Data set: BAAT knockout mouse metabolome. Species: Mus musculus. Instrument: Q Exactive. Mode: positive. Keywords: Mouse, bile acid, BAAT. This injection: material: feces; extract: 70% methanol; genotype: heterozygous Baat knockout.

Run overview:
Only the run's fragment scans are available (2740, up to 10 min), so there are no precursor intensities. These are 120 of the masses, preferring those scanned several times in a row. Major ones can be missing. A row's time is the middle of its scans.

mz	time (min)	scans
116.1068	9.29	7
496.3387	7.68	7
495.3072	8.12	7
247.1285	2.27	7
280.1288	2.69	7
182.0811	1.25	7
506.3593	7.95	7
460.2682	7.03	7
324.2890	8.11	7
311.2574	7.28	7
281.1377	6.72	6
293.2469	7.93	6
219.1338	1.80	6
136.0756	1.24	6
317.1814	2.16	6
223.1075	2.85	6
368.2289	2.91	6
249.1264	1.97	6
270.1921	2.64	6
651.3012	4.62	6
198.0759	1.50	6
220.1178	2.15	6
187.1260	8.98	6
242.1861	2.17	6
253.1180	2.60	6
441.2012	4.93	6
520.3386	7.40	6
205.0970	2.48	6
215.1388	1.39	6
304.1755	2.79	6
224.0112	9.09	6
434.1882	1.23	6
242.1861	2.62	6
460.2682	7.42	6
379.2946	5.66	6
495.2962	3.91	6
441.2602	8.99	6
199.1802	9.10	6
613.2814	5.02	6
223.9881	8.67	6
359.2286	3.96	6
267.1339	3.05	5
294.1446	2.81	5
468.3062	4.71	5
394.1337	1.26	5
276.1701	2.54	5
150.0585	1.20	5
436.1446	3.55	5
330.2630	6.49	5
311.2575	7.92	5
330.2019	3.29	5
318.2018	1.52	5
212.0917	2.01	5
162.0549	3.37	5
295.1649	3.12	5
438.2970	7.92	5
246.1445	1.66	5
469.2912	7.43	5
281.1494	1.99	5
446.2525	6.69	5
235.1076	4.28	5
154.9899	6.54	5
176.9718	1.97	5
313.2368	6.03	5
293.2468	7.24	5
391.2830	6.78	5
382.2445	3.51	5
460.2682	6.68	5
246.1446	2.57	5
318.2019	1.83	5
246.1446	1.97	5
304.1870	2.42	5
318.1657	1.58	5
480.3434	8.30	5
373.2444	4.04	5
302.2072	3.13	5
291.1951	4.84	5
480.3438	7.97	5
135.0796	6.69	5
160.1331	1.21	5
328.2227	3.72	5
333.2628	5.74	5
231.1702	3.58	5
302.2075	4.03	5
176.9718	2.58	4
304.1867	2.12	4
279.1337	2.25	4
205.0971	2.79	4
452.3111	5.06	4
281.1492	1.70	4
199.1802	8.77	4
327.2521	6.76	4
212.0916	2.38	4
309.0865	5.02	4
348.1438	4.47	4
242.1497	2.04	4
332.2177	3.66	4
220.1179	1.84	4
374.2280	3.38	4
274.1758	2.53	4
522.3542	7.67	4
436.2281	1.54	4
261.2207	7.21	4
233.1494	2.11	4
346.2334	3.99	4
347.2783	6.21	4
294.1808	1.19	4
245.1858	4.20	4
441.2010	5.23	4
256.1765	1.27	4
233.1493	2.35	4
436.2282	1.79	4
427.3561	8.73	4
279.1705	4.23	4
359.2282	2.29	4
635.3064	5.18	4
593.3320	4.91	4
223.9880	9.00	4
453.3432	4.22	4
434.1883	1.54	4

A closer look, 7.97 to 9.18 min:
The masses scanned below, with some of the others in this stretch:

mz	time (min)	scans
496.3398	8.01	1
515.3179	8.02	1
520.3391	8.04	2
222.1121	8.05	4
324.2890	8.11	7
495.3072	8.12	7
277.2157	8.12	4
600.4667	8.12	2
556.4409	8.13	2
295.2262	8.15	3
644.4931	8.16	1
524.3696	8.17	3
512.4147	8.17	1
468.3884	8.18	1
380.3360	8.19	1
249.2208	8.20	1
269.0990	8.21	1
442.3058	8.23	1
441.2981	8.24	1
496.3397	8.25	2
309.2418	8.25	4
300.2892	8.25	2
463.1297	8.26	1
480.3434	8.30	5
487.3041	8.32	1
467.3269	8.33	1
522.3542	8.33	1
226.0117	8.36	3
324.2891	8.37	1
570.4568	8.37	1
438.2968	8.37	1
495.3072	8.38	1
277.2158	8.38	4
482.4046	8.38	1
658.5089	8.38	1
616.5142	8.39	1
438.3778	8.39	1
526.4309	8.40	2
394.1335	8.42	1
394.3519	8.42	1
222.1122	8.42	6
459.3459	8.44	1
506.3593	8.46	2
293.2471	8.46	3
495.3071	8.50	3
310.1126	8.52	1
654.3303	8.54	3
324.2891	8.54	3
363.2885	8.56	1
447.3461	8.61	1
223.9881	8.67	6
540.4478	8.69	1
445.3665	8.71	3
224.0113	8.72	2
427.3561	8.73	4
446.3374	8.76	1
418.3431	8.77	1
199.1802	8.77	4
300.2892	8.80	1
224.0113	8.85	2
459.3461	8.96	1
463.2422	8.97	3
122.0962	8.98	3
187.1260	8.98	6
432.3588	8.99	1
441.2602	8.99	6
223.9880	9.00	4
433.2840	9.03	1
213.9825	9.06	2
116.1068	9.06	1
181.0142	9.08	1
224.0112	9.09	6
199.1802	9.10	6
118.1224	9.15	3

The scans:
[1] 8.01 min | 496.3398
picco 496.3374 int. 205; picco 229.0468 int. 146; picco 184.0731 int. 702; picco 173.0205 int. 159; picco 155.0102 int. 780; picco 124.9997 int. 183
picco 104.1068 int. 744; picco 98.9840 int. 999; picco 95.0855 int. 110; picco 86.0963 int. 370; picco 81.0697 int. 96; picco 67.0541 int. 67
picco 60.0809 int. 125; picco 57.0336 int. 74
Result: Fragments are those of a lysophosphatidylcholine. Mass fits LPC 16:0, C24H50NO7P, as [M+H]+.
Peak formulas, by exact mass: 57.0336 C3H5O+; 60.0809 C3H10N+; 67.0541 C5H7+; 81.0697 C6H9+; 86.0963 C5H12N+; 95.0855 C7H11+; 98.9840 H4O4P+; 104.1068 C5H14NO+; 124.9997 C2H6O4P+; 155.0102 C3H8O5P+; 173.0205 C3H10O6P+; 184.0731 C5H15NO4P+; 229.0468 C6H14O7P+; 496.3374 C24H51NO7P+ (precursor)

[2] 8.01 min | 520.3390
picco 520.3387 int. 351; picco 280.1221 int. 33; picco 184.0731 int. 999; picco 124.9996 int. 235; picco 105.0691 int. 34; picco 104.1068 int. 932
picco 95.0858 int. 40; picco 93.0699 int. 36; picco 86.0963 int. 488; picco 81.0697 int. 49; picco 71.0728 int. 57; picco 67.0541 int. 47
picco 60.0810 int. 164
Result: Lipid: LPC 18:2 (C26H50NO7P, [M+H]+).
Peak formulas, by exact mass: 60.0810 C3H10N+; 67.0541 C5H7+; 81.0697 C6H9+; 86.0963 C5H12N+; 104.1068 C5H14NO+; 124.9996 C2H6O4P+; 184.0731 C5H15NO4P+; 520.3387 C26H51NO7P+ (precursor)

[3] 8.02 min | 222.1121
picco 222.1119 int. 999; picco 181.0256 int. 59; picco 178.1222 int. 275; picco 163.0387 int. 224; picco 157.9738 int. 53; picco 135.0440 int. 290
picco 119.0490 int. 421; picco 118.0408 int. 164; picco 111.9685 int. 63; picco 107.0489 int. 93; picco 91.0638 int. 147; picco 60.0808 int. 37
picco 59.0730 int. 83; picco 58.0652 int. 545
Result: Ion formula C12H16NO3+; adduct and structure open. (p = 1.00).
Peak formulas, by exact mass: 58.0652 C3H8N+; 60.0808 C3H10N+; 107.0489 C7H7O+; 118.0408 C8H6O+•; 119.0490 C8H7O+; 135.0440 C8H7O2+ (loss of C4H9NO); 163.0387 C9H7O3+ (loss of C3H9N); 178.1222 C11H16NO+ (loss of CO2); 222.1119 C12H16NO3+ (precursor)

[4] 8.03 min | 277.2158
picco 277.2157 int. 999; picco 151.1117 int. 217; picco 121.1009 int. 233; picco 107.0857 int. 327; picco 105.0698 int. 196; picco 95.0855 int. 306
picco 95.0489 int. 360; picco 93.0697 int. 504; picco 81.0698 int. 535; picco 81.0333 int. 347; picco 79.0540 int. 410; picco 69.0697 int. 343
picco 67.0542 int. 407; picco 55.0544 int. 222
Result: Ion formula C18H29O2+; adduct and structure open. (p = 1.00).
Peak formulas, by exact mass: 55.0544 C4H7+; 67.0542 C5H7+; 69.0697 C5H9+; 79.0540 C6H7+; 81.0333 C5H5O+; 81.0698 C6H9+; 93.0697 C7H9+; 95.0489 C6H7O+; 95.0855 C7H11+; 105.0698 C8H9+; 107.0857 C8H11+; 121.1009 C9H13+; 151.1117 C10H15O+; 277.2157 C18H29O2+ (precursor)

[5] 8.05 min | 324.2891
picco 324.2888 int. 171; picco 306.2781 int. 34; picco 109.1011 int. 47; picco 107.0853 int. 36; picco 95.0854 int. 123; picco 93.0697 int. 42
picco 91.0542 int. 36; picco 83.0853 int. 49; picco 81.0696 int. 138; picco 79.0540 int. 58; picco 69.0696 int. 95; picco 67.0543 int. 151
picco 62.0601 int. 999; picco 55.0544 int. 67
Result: Lipid NAE 18:2 (C20H37NO2, [M+H]+); chains and positions are not fixed. (p = 0.99).
Peak formulas, by exact mass: 55.0544 C4H7+; 62.0601 C2H8NO+; 67.0543 C5H7+; 69.0696 C5H9+; 79.0540 C6H7+; 81.0696 C6H9+; 83.0853 C6H11+; 93.0697 C7H9+; 95.0854 C7H11+; 109.1011 C8H13+; 324.2888 C20H38NO2+ (precursor)

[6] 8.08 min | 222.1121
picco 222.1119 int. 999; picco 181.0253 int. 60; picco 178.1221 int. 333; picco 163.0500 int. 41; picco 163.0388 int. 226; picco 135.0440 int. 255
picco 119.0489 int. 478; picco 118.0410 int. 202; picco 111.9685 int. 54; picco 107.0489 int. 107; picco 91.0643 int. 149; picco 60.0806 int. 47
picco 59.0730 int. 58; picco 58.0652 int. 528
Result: Ion formula C12H16NO3+; adduct and structure open. (p = 1.00).
Peak formulas, by exact mass: 58.0652 C3H8N+; 60.0806 C3H10N+; 107.0489 C7H7O+; 118.0410 C8H6O+•; 119.0489 C8H7O+; 135.0440 C8H7O2+ (loss of C4H9NO); 163.0388 C9H7O3+ (loss of C3H9N); 178.1221 C11H16NO+ (loss of CO2); 222.1119 C12H16NO3+ (precursor)

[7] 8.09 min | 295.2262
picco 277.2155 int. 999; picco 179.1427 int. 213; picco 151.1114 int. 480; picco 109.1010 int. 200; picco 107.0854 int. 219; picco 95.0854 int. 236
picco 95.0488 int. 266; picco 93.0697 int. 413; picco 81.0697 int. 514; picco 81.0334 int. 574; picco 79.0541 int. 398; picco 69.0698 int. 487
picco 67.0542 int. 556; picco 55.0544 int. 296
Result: Ion formula C18H31O3+; adduct and structure open. (p = 1.00).
Peak formulas, by exact mass: 55.0544 C4H7+; 67.0542 C5H7+; 69.0698 C5H9+; 79.0541 C6H7+; 81.0334 C5H5O+; 81.0697 C6H9+; 93.0697 C7H9+; 95.0488 C6H7O+; 95.0854 C7H11+; 107.0854 C8H11+; 109.1010 C8H13+; 151.1114 C10H15O+; 179.1427 C12H19O+; 277.2155 C18H29O2+ (loss of H2O)

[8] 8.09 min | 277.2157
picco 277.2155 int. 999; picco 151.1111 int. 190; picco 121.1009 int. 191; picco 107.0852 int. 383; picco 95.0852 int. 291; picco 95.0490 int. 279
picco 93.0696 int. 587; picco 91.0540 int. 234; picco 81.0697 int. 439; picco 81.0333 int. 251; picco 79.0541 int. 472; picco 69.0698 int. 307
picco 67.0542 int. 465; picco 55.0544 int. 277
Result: Ion formula C18H29O2+; adduct and structure open. (p = 1.00).
Peak formulas, by exact mass: 55.0544 C4H7+; 67.0542 C5H7+; 69.0698 C5H9+; 79.0541 C6H7+; 81.0333 C5H5O+; 81.0697 C6H9+; 91.0540 C7H7+; 93.0696 C7H9+; 95.0490 C6H7O+; 95.0852 C7H11+; 107.0852 C8H11+; 121.1009 C9H13+; 151.1111 C10H15O+; 277.2155 C18H29O2+ (precursor)

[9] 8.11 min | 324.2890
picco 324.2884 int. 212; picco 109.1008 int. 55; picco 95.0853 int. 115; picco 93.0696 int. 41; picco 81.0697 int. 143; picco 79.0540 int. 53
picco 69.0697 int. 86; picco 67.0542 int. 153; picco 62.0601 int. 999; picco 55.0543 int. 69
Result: Lipid NAE 18:2 (C20H37NO2, [M+H]+); chains and positions are not fixed. (p = 0.99).
Peak formulas, by exact mass: 55.0543 C4H7+; 62.0601 C2H8NO+; 67.0542 C5H7+; 69.0697 C5H9+; 79.0540 C6H7+; 81.0697 C6H9+; 93.0696 C7H9+; 95.0853 C7H11+; 109.1008 C8H13+; 324.2884 C20H38NO2+ (precursor)

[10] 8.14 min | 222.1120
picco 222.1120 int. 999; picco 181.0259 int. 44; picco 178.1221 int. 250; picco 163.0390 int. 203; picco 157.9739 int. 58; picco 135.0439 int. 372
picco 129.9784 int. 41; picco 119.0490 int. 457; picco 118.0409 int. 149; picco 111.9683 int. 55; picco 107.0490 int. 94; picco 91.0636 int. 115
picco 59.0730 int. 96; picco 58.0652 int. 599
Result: Ion formula C12H16NO3+; adduct and structure open. (p = 1.00).
Peak formulas, by exact mass: 58.0652 C3H8N+; 107.0490 C7H7O+; 118.0409 C8H6O+•; 119.0490 C8H7O+; 135.0439 C8H7O2+ (loss of C4H9NO); 163.0390 C9H7O3+ (loss of C3H9N); 178.1221 C11H16NO+ (loss of CO2); 222.1120 C12H16NO3+ (precursor)

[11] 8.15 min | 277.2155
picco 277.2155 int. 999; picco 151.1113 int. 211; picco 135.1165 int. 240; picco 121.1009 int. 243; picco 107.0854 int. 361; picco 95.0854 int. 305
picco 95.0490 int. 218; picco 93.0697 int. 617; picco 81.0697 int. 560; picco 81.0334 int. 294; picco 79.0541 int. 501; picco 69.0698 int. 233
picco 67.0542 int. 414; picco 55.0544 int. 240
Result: Ion formula C18H29O2+; adduct and structure open. (p = 1.00).
Peak formulas, by exact mass: 55.0544 C4H7+; 67.0542 C5H7+; 69.0698 C5H9+; 79.0541 C6H7+; 81.0334 C5H5O+; 81.0697 C6H9+; 93.0697 C7H9+; 95.0490 C6H7O+; 95.0854 C7H11+; 107.0854 C8H11+; 121.1009 C9H13+; 135.1165 C10H15+; 151.1113 C10H15O+; 277.2155 C18H29O2+ (precursor)

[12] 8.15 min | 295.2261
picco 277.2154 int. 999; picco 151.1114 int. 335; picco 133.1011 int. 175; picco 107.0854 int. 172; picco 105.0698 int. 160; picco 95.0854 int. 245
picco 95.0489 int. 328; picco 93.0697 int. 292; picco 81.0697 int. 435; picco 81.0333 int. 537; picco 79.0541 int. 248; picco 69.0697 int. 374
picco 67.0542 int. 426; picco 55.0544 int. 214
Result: Ion formula C18H31O3+; adduct and structure open. (p = 1.00).
Peak formulas, by exact mass: 55.0544 C4H7+; 67.0542 C5H7+; 69.0697 C5H9+; 79.0541 C6H7+; 81.0333 C5H5O+; 81.0697 C6H9+; 93.0697 C7H9+; 95.0489 C6H7O+; 95.0854 C7H11+; 105.0698 C8H9+; 107.0854 C8H11+; 133.1011 C10H13+; 151.1114 C10H15O+; 277.2154 C18H29O2+ (loss of H2O)

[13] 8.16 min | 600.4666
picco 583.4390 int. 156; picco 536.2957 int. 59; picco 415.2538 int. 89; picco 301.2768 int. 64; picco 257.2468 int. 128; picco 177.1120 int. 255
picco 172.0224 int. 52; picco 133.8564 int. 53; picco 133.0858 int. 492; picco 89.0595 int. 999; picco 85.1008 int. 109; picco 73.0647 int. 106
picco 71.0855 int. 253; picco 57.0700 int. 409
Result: [M+NH4]+, C30H62O10, CCCCCCCCCCCCOCCOCCOCCOCCOCCOCCOCCOCCOCCO, Polidocanol [level 2] Chain, branch and double-bond positions are not determined. (Organic oxygen compounds / Organooxygen compounds).
Peak formulas, by exact mass: 57.0700 C4H9+; 71.0855 C5H11+; 73.0647 C4H9O+; 85.1008 C6H13+; 89.0595 C4H9O2+; 133.0858 C6H13O3+; 177.1120 C8H17O4+; 257.2468 C16H33O2+; 583.4390 C30H63O10+ (loss of NH3)

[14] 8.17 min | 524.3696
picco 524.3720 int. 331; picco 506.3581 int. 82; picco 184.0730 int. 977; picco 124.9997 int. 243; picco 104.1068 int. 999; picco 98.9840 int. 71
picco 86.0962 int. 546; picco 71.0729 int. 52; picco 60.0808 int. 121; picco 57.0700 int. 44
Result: lysophosphatidylcholine; LPC 18:0; C26H54NO7P; [M+H]+.
Peak formulas, by exact mass: 57.0700 C4H9+; 60.0808 C3H10N+; 86.0962 C5H12N+; 98.9840 H4O4P+; 104.1068 C5H14NO+; 124.9997 C2H6O4P+; 184.0730 C5H15NO4P+; 506.3581 C26H53NO6P+ (loss of H2O); 524.3720 C26H55NO7P+ (precursor)

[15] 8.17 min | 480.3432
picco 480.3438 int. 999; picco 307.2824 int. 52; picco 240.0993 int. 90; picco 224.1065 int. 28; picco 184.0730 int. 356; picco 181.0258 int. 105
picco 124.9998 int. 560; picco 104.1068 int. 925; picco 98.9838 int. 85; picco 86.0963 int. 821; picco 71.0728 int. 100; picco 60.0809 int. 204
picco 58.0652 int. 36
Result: Ion formula C24H51NO6P+; adduct and structure open. (p = 1.00). Class: Glycerophospholipids.
Peak formulas, by exact mass: 60.0809 C3H10N+; 86.0963 C5H12N+; 98.9838 H4O4P+; 104.1068 C5H14NO+; 124.9998 C2H6O4P+; 181.0258 C5H10O5P+; 184.0730 C5H15NO4P+; 240.0993 C8H19NO5P+; 480.3438 C24H51NO6P+ (precursor)

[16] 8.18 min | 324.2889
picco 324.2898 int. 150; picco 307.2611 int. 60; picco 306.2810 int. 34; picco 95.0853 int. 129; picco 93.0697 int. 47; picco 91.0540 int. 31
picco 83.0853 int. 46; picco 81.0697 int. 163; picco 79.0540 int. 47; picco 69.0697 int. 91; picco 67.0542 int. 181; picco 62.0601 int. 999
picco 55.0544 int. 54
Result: Lipid NAE 18:2 (C20H37NO2, [M+H]+); chains and positions are not fixed. (p = 0.98).
Peak formulas, by exact mass: 55.0544 C4H7+; 62.0601 C2H8NO+; 67.0542 C5H7+; 69.0697 C5H9+; 79.0540 C6H7+; 81.0697 C6H9+; 83.0853 C6H11+; 93.0697 C7H9+; 95.0853 C7H11+; 324.2898 C20H38NO2+ (precursor)

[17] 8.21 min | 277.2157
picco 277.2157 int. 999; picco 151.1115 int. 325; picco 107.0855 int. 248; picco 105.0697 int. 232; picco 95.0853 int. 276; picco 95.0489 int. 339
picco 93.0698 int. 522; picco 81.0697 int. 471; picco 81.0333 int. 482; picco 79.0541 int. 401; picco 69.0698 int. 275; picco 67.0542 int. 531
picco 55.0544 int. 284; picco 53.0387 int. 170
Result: Ion formula C18H29O2+; adduct and structure open. (p = 1.00).
Peak formulas, by exact mass: 53.0387 C4H5+; 55.0544 C4H7+; 67.0542 C5H7+; 69.0698 C5H9+; 79.0541 C6H7+; 81.0333 C5H5O+; 81.0697 C6H9+; 93.0698 C7H9+; 95.0489 C6H7O+; 95.0853 C7H11+; 105.0697 C8H9+; 107.0855 C8H11+; 151.1115 C10H15O+; 277.2157 C18H29O2+ (precursor)

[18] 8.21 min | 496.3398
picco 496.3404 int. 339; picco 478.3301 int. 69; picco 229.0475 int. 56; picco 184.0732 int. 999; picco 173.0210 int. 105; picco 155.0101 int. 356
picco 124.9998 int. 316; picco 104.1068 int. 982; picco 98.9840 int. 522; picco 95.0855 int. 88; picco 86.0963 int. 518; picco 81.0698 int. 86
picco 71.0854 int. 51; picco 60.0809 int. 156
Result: LPC 16:0, C24H50NO7P, [M+H]+; lysophosphatidylcholine by its class-specific fragments.
Peak formulas, by exact mass: 60.0809 C3H10N+; 71.0854 C5H11+; 81.0698 C6H9+; 86.0963 C5H12N+; 95.0855 C7H11+; 98.9840 H4O4P+; 104.1068 C5H14NO+; 124.9998 C2H6O4P+; 155.0101 C3H8O5P+; 173.0210 C3H10O6P+; 184.0732 C5H15NO4P+; 229.0475 C6H14O7P+; 478.3301 C24H49NO6P+ (loss of H2O); 496.3404 C24H51NO7P+ (precursor)

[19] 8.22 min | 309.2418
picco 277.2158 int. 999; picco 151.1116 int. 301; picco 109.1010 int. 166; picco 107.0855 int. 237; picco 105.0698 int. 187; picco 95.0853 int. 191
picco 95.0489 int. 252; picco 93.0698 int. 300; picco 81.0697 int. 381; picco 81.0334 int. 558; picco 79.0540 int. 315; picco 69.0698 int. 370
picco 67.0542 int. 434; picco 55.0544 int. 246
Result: Ion formula C19H33O3+; adduct and structure open. (p = 1.00). Class: Fatty Acyls.
Peak formulas, by exact mass: 55.0544 C4H7+; 67.0542 C5H7+; 69.0698 C5H9+; 79.0540 C6H7+; 81.0334 C5H5O+; 81.0697 C6H9+; 93.0698 C7H9+; 95.0489 C6H7O+; 95.0853 C7H11+; 105.0698 C8H9+; 107.0855 C8H11+; 109.1010 C8H13+; 151.1116 C10H15O+; 277.2158 C18H29O2+ (loss of CH4O)

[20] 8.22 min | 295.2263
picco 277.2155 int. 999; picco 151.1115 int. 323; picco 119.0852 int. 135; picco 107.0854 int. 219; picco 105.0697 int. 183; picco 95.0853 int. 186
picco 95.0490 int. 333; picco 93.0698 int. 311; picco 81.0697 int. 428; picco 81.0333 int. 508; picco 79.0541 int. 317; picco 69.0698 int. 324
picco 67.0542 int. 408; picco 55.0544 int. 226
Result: Ion formula C18H31O3+; adduct and structure open. (p = 1.00).
Peak formulas, by exact mass: 55.0544 C4H7+; 67.0542 C5H7+; 69.0698 C5H9+; 79.0541 C6H7+; 81.0333 C5H5O+; 81.0697 C6H9+; 93.0698 C7H9+; 95.0490 C6H7O+; 95.0853 C7H11+; 105.0697 C8H9+; 107.0854 C8H11+; 119.0852 C9H11+; 151.1115 C10H15O+; 277.2155 C18H29O2+ (loss of H2O)

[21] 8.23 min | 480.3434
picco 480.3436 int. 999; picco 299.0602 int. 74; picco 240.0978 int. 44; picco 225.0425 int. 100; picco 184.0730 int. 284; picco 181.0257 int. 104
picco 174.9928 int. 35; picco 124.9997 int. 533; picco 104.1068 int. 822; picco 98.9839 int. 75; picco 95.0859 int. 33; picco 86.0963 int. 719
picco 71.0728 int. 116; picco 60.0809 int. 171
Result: Ion formula C24H51NO6P+; adduct and structure open. (p = 1.00). Class: Glycerophospholipids.
Peak formulas, by exact mass: 60.0809 C3H10N+; 86.0963 C5H12N+; 95.0859 C7H11+; 98.9839 H4O4P+; 104.1068 C5H14NO+; 124.9997 C2H6O4P+; 181.0257 C5H10O5P+; 184.0730 C5H15NO4P+; 480.3436 C24H51NO6P+ (precursor)

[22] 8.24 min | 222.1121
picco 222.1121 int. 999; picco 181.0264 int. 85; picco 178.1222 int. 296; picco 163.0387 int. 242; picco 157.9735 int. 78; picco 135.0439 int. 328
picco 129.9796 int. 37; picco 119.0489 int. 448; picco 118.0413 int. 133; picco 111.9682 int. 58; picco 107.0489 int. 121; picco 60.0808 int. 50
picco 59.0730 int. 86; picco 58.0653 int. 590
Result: Ion formula C12H16NO3+; adduct and structure open. (p = 1.00).
Peak formulas, by exact mass: 58.0653 C3H8N+; 60.0808 C3H10N+; 107.0489 C7H7O+; 118.0413 C8H6O+•; 119.0489 C8H7O+; 135.0439 C8H7O2+ (loss of C4H9NO); 163.0387 C9H7O3+ (loss of C3H9N); 178.1222 C11H16NO+ (loss of CO2); 222.1121 C12H16NO3+ (precursor)

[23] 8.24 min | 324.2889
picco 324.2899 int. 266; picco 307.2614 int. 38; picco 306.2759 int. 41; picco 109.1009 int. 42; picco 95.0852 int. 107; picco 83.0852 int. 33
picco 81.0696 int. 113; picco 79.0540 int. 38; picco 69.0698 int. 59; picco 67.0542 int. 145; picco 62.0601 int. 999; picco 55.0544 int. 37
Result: Lipid NAE 18:2 (C20H37NO2, [M+H]+); chains and positions are not fixed. (p = 0.99).
Peak formulas, by exact mass: 62.0601 C2H8NO+; 67.0542 C5H7+; 69.0698 C5H9+; 81.0696 C6H9+; 95.0852 C7H11+; 109.1009 C8H13+; 324.2899 C20H38NO2+ (precursor)

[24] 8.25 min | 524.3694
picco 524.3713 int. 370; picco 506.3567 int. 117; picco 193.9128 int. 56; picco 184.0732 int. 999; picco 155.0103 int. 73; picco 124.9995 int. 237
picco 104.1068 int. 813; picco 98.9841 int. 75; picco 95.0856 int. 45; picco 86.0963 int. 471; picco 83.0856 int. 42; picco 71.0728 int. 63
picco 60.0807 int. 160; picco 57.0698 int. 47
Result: [M+H]+ of LPC 18:0, C26H54NO7P (rule-based lipid annotation).
Peak formulas, by exact mass: 57.0698 C4H9+; 60.0807 C3H10N+; 83.0856 C6H11+; 86.0963 C5H12N+; 95.0856 C7H11+; 98.9841 H4O4P+; 104.1068 C5H14NO+; 124.9995 C2H6O4P+; 155.0103 C3H8O5P+; 184.0732 C5H15NO4P+; 524.3713 C26H55NO7P+ (precursor)

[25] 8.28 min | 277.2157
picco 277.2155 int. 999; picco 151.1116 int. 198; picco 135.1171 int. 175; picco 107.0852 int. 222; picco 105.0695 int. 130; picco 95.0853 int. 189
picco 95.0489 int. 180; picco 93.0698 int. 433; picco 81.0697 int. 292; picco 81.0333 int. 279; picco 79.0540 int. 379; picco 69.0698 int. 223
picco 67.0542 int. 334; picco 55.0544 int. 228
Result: Ion formula C18H29O2+; adduct and structure open. (p = 1.00).
Peak formulas, by exact mass: 55.0544 C4H7+; 67.0542 C5H7+; 69.0698 C5H9+; 79.0540 C6H7+; 81.0333 C5H5O+; 81.0697 C6H9+; 93.0698 C7H9+; 95.0489 C6H7O+; 95.0853 C7H11+; 105.0695 C8H9+; 107.0852 C8H11+; 135.1171 C10H15+; 151.1116 C10H15O+; 277.2155 C18H29O2+ (precursor)

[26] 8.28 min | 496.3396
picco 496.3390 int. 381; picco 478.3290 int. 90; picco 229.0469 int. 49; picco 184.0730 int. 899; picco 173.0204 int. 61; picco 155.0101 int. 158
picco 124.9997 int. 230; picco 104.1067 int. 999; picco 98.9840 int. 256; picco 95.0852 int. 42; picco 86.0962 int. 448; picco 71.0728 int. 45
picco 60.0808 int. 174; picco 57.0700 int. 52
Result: [M+H]+ of LPC 16:0, C24H50NO7P (rule-based lipid annotation).
Peak formulas, by exact mass: 57.0700 C4H9+; 60.0808 C3H10N+; 86.0962 C5H12N+; 95.0852 C7H11+; 98.9840 H4O4P+; 104.1067 C5H14NO+; 124.9997 C2H6O4P+; 155.0101 C3H8O5P+; 173.0204 C3H10O6P+; 184.0730 C5H15NO4P+; 229.0469 C6H14O7P+; 478.3290 C24H49NO6P+ (loss of H2O); 496.3390 C24H51NO7P+ (precursor)

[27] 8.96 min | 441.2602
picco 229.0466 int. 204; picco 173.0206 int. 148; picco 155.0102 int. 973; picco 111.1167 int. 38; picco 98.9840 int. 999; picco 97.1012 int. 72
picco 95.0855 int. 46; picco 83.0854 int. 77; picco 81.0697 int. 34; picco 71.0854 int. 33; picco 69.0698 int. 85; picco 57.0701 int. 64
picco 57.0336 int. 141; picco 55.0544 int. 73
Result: A weak lead: LPG O-14:1, C20H41O8P, [M+H]+. (p = 0.64).
Peak formulas, by exact mass: 55.0544 C4H7+; 57.0336 C3H5O+; 57.0701 C4H9+; 69.0698 C5H9+; 83.0854 C6H11+; 95.0855 C7H11+; 97.1012 C7H13+; 98.9840 H4O4P+; 155.0102 C3H8O5P+; 173.0206 C3H10O6P+; 229.0466 C6H14O7P+

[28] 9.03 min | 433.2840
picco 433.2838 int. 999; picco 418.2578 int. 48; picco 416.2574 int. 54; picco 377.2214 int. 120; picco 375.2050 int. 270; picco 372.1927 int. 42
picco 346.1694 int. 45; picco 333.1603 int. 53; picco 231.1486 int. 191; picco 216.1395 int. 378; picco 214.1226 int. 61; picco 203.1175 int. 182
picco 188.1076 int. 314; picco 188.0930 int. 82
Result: Ion formula C28H37N2O2+; adduct and structure open. (p = 0.98). Class: Quinolines and derivatives.
Peak formulas, by exact mass: 188.1076 C12H14NO+; 203.1175 C12H15N2O+; 214.1226 C14H16NO+; 231.1486 C14H19N2O+; 333.1603 C21H21N2O2+; 375.2050 C24H27N2O2+ (loss of C4H10); 377.2214 C24H29N2O2+ (loss of C4H8); 416.2574 C28H34NO2+ (loss of NH3); 433.2838 C28H37N2O2+ (precursor)

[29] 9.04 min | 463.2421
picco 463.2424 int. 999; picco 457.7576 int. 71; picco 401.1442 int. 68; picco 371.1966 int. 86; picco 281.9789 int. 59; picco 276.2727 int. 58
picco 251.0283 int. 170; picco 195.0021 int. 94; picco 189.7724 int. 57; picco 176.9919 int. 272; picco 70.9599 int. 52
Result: Elutes with scan 27, and the two masses fit one molecule, C20H41O8P, as [M+H]+ there and [M+Na]+ here. A weak lead: LPG O-14:1, C20H41O8P, [M+Na]+. (p = 0.57).
Peak formulas, by exact mass: 176.9919 C3H7NaO5P+; 195.0021 C3H9NaO6P+; 251.0283 C6H13NaO7P+; 463.2424 C20H41NaO8P+ (precursor)

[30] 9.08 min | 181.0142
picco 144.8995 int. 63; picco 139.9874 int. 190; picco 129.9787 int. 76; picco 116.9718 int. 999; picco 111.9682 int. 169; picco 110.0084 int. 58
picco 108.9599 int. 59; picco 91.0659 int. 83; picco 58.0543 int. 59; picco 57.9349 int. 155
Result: Reads as inorganic or metal-containing ion. (p = 0.80)

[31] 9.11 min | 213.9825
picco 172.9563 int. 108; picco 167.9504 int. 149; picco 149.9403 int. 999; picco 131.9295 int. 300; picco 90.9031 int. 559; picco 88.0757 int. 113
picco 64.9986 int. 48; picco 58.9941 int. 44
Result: Reads as inorganic or metal-containing ion. (p = 0.80)

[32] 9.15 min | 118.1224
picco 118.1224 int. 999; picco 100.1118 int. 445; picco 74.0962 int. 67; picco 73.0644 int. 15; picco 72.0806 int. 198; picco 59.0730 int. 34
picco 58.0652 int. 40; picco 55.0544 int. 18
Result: Likely N,N-Diethylethanolamine, CCN(CC)CCO (C6H15NO, [M+H]+). (p = 0.89). Class: Organonitrogen compounds.
Peak formulas, by exact mass: 55.0544 C4H7+; 58.0652 C3H8N+ (loss of C3H8O); 72.0806 C4H10N+ (loss of C2H6O); 74.0962 C4H12N+ (loss of C2H4O); 100.1118 C6H14N+ (loss of H2O); 118.1224 C6H16NO+ (precursor)
Chance of each structure for C6H15NO [M+H]+: N,N-Diethylethanolamine, CCN(CC)CCO: 0.89; not listed: 0.11

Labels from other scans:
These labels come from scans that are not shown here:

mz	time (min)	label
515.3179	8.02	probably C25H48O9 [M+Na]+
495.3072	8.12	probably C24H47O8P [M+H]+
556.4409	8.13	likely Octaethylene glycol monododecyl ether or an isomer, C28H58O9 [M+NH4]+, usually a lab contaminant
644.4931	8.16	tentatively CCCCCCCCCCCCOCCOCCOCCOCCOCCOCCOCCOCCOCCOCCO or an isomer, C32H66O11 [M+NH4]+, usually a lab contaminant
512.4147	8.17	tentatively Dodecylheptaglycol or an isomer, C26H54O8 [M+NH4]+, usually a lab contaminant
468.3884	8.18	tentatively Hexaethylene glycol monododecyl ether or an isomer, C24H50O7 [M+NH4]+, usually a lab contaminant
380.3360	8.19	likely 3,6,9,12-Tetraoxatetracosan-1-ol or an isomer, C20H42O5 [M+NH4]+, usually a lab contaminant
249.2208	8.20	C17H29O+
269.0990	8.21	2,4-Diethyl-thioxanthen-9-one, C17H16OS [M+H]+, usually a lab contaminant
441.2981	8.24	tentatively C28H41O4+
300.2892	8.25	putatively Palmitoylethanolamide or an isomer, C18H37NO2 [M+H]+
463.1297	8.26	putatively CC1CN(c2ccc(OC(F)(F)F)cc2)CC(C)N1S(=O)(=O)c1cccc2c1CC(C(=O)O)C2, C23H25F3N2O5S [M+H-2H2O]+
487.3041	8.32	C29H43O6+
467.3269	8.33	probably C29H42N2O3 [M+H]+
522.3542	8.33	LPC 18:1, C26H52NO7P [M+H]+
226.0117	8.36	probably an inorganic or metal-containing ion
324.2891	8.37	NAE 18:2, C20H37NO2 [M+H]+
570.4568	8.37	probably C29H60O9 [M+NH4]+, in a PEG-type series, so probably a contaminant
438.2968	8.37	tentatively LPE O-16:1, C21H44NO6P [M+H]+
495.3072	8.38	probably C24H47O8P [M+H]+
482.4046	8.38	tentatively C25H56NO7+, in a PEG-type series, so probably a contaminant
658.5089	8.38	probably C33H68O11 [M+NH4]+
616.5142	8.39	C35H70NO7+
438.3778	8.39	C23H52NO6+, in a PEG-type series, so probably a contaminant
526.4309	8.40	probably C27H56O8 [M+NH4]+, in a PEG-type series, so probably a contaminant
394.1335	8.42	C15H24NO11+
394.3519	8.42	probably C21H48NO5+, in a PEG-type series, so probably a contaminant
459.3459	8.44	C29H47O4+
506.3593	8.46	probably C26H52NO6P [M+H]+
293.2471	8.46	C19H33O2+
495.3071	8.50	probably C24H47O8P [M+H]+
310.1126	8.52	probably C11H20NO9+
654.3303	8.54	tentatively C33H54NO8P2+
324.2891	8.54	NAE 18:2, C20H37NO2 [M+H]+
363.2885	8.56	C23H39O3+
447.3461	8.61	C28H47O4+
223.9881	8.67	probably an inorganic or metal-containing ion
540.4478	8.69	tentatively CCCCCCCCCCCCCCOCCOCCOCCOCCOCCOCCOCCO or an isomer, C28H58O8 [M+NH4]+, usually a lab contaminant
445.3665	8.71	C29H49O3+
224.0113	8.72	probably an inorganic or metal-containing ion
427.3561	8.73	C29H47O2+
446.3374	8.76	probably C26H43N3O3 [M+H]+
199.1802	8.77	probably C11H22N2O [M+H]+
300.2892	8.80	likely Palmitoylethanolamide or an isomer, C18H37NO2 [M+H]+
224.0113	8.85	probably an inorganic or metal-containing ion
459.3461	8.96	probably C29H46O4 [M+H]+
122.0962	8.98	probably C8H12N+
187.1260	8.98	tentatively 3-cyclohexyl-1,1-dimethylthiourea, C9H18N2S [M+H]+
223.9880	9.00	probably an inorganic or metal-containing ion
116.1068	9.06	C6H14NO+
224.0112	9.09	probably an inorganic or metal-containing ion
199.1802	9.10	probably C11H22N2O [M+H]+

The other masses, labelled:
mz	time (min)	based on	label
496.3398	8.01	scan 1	LPC 16:0, C24H50NO7P [M+H]+
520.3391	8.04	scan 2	LPC 18:2, C26H50NO7P [M+H]+
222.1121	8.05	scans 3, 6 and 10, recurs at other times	C12H16NO3+ (perhaps background, or a peak's tail)
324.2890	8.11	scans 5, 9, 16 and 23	NAE 18:2, C20H37NO2 [M+H]+
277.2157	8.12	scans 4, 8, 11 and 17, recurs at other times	C18H29O2+ (perhaps background, or a peak's tail)
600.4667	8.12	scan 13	putatively Polidocanol or an isomer, C30H62O10 [M+NH4]+, usually a lab contaminant
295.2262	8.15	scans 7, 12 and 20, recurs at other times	C18H31O3+ (perhaps background, or a peak's tail)
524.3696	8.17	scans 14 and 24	LPC 18:0, C26H54NO7P [M+H]+
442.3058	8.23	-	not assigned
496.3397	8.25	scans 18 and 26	LPC 16:0, C24H50NO7P [M+H]+
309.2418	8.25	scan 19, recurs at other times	C19H33O3+ (perhaps background, or a peak's tail)
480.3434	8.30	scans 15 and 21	C24H51NO6P+
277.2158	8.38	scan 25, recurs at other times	C18H29O2+ (perhaps background, or a peak's tail)
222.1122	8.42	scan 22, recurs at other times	C12H16NO3+ (perhaps background, or a peak's tail)
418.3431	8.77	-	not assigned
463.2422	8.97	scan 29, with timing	probably [M+Na]+ of the molecule that gives 441.2602 (tentatively LPG O-14:1)
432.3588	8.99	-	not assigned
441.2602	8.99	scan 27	tentatively LPG O-14:1, C20H41O8P [M+H]+
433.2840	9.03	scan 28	C28H37N2O2+
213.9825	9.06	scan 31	probably an inorganic or metal-containing ion
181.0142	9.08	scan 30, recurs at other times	probably an inorganic or metal-containing ion (perhaps background, or a peak's tail)
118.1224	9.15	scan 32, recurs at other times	likely N,N-Diethylethanolamine, C6H15NO [M+H]+, usually a lab contaminant (perhaps background, or a peak's tail)

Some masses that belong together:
- At 8.99 min, 2 masses probably come from one molecule, tentatively LPG O-14:1 (C20H41O8P): 441.2602 [M+H]+ and 463.2422 [M+Na]+.